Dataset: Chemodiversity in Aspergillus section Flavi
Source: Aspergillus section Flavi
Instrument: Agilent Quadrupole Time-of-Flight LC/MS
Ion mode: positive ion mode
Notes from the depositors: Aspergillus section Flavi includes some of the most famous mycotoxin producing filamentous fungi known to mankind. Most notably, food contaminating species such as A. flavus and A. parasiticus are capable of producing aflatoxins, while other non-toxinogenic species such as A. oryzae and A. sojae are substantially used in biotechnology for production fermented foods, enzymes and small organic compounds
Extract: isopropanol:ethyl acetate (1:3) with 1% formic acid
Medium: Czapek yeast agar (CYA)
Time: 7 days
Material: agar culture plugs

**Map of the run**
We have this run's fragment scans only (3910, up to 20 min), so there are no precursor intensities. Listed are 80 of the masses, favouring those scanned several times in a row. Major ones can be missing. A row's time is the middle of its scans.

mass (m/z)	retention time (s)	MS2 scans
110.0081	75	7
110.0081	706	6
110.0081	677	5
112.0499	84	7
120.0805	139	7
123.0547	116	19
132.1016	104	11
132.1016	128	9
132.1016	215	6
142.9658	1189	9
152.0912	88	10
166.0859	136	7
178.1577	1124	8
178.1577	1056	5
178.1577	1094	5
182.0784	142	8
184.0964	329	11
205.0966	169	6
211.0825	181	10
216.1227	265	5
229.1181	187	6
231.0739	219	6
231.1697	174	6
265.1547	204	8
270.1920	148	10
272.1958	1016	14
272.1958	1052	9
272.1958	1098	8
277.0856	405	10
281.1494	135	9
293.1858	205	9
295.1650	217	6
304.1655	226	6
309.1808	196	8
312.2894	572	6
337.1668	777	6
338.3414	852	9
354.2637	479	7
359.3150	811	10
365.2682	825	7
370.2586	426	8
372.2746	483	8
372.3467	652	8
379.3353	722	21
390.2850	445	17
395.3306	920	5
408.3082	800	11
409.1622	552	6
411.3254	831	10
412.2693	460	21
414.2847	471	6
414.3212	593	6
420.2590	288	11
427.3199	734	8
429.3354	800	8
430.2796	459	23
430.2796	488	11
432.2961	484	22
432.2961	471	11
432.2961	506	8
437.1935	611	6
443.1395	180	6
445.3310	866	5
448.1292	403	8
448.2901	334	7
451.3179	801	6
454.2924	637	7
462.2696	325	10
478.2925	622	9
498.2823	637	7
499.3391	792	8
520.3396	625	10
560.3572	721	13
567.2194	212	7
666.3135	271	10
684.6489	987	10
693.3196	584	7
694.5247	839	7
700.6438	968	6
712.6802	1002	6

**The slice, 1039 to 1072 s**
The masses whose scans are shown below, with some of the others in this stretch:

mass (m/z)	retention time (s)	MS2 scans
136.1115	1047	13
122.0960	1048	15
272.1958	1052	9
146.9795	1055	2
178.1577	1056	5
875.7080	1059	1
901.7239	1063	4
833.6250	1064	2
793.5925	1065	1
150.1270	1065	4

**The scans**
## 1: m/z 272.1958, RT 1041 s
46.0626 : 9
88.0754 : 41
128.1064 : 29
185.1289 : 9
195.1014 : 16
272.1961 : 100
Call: Tentative formulas, best first: C13H26N3O3+, score 0.12. Fragments with one fitting formula: 128.1064 C7H14NO+, 88.0754 C4H10NO+.

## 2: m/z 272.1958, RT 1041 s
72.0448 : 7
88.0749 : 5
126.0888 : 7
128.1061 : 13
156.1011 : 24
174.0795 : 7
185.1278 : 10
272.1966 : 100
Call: Tentative formulas, best first: C13H26N3O3+, score 0.58. The first would be C13H25N3O3 as [M+H]+. Assuming C13H26N3O3+: fragment formulas: 185.1278 C9H17N2O2+, 156.1011 C8H14NO2+, 128.1061 C7H14NO+, 88.0749 C4H10NO+, 72.0448 C3H6NO+.

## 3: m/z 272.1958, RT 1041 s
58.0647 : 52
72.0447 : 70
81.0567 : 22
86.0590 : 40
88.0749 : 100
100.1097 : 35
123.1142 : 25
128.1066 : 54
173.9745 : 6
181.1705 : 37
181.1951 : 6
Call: Tentative formulas, best first: C13H26N3O3+, score 0.34. Fragments with one fitting formula: 128.1066 C7H14NO+, 88.0749 C4H10NO+, 72.0447 C3H6NO+, 58.0647 C3H8N+.

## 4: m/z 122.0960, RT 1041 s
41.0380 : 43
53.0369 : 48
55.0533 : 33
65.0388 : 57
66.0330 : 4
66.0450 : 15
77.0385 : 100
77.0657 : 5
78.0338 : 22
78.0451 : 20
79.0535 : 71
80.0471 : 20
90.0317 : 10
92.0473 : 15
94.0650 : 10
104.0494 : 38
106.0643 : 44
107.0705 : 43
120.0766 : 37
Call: Likely formula C8H11N ([M+H]+, ion C8H12N+). (p = 0.93). Class: Pyridines and derivatives. This scan alone may not settle the call.
Peak assignments:
- 106.0643 C7H8N+ (loss of CH4)
- 94.0650 C6H8N+ (loss of C2H4)
- 79.0535 C6H7+ (loss of C2H5N)
- 78.0338 C5H4N+ (loss of C3H8)
- 77.0385 C6H5+ (loss of C2H7N)
- 66.0330 C4H4N+ (loss of C4H8)
- 65.0388 C5H5+ (loss of C3H7N)
- 55.0533 C4H7+ (loss of C4H5N)
- 41.0380 C3H5+ (loss of C5H7N)
Ranked candidates for C8H11N [M+H]+:
- 2,4,6-Trimethylpyridine, Cc1cc(C)nc(C)c1 28%
- 2,3,5-Trimethylpyridine, Cc1cnc(C)c(C)c1 8%
- 2,3,6-trimethylpyridine, Cc1ccc(C)c(C)n1 8%
- 2,4,5-trimethylpyridine, Cc1cc(C)c(C)cn1 3%
- none of these 53%

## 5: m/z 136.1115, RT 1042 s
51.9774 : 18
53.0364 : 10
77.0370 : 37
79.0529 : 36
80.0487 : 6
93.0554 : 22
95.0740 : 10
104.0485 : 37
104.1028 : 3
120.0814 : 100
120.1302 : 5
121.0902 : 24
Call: Ion formula C9H14N+; adduct and structure open. This scan alone may not settle the call.

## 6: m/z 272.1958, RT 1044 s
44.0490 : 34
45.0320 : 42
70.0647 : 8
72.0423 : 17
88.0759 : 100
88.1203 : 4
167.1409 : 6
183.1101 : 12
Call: Tentative formulas, best first: C13H26N3O3+, score 0.50. Fragments with one fitting formula: 88.0759 C4H10NO+, 70.0647 C4H8N+, 44.0490 C2H6N+.

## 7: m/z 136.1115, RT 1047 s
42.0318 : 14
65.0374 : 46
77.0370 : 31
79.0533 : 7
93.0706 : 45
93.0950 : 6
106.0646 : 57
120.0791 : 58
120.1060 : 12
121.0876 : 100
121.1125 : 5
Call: Ion formula C9H14N+; adduct and structure open. This scan alone may not settle the call. (p = 0.98).
Peak assignments:
- 121.0876 C8H11N+•
- 106.0646 C7H8N+ (loss of C2H6)
- 79.0533 C6H7+ (loss of C3H7N)
- 65.0374 C5H5+ (loss of C4H9N)

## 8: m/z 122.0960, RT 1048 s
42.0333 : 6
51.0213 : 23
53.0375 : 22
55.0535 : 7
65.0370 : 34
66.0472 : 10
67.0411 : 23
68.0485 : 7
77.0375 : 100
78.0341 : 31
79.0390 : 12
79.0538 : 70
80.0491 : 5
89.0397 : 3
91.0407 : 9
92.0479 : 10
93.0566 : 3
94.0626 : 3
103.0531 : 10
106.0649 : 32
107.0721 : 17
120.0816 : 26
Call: Likely formula C8H11N ([M+H]+, ion C8H12N+). This scan alone may not settle the call. (p = 0.93).
Peak assignments:
- 107.0721 C7H9N+•
- 106.0649 C7H8N+ (loss of CH4)
- 80.0491 C5H6N+ (loss of C3H6)
- 79.0538 C6H7+ (loss of C2H5N)
- 78.0341 C5H4N+ (loss of C3H8)
- 77.0375 C6H5+ (loss of C2H7N)
- 68.0485 C4H6N+ (loss of C4H6)
- 55.0535 C4H7+ (loss of C4H5N)
- 53.0375 C4H5+ (loss of C4H7N)
- 42.0333 C2H4N+ (loss of C6H8)
Ranked candidates for C8H11N [M+H]+:
- 2,4,6-Trimethylpyridine, Cc1cc(C)nc(C)c1 16%
- 2,3,5-Trimethylpyridine, Cc1cnc(C)c(C)c1 7%
- 2,4,5-trimethylpyridine, Cc1cc(C)c(C)cn1 5%
- 2,3,6-trimethylpyridine, Cc1ccc(C)c(C)n1 4%
- none of these 68%

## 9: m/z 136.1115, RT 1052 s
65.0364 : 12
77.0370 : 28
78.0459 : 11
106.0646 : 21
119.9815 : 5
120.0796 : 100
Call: Ion formula C9H14N+; adduct and structure open. This scan alone may not settle the call. (p = 0.98).
Peak assignments:
- 120.0796 C8H10N+ (loss of CH4)
- 106.0646 C7H8N+ (loss of C2H6)
- 78.0459 C6H6+•

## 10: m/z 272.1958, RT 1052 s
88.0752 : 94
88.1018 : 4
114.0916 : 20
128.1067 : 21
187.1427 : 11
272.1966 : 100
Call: Tentative formulas, best first: C13H26N3O3+, score 0.52. The first would be C13H25N3O3 as [M+H]+. Assuming C13H26N3O3+: fragments: 187.1427 C9H19N2O2+, 128.1067 C7H14NO+, 114.0916 C6H12NO+, 88.0752 C4H10NO+.

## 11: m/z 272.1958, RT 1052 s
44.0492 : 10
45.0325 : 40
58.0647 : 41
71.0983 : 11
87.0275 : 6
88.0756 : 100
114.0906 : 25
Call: Tentative formulas, best first: C13H26N3O3+, score 0.61. The first would be C13H25N3O3 as [M+H]+. Assuming C13H26N3O3+: assigned product ions: 114.0906 C6H12NO+, 88.0756 C4H10NO+, 58.0647 C3H8N+, 45.0325 C2H5O+, 44.0492 C2H6N+.

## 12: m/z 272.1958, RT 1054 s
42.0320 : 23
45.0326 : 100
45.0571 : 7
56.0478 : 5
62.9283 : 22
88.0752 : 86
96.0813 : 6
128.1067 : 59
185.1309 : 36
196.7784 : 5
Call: Tentative formulas, best first: C13H26N3O3+, score 0.28. Fragments with one fitting formula: 128.1067 C7H14NO+, 88.0752 C4H10NO+.

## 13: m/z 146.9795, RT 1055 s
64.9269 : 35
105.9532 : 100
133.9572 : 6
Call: Reads as inorganic or metal-containing ion. (p = 0.80)

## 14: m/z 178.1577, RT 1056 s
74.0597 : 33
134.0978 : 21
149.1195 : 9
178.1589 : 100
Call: Best ion formula, uncertain: C12H20N+. This scan alone may not settle the call.

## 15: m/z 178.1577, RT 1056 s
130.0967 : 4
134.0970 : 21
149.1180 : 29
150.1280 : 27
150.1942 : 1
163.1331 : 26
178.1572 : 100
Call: Ion formula C12H20N+; adduct and structure open. This scan alone may not settle the call.

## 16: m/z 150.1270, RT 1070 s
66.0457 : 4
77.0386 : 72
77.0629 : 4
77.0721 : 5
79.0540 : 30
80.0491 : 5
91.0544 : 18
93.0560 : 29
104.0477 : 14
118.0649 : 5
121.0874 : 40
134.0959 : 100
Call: Ion formula C10H16N+; adduct and structure open. (p = 1.00).
Peak assignments:
- 134.0959 C9H12N+ (loss of CH4)
- 121.0874 C8H11N+•
- 91.0544 C7H7+ (loss of C3H9N)
- 80.0491 C5H6N+ (loss of C5H10)
- 79.0540 C6H7+ (loss of C4H9N)
- 77.0386 C6H5+ (loss of C4H11N)

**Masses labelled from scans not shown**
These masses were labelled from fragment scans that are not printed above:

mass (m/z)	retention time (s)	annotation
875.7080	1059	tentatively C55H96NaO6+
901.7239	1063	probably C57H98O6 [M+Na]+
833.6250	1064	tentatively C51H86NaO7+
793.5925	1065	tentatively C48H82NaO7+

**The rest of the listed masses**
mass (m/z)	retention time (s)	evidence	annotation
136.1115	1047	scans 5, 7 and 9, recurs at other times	probably C9H14N+ (perhaps background, or a peak's tail)
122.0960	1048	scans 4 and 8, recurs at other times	probably C8H11N [M+H]+ (perhaps background, or a peak's tail)
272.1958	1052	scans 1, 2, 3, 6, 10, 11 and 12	unassigned
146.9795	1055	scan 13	probably an inorganic or metal-containing ion
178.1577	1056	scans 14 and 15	tentatively C12H20N+
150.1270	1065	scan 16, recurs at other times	C10H16N+ (perhaps background, or a peak's tail)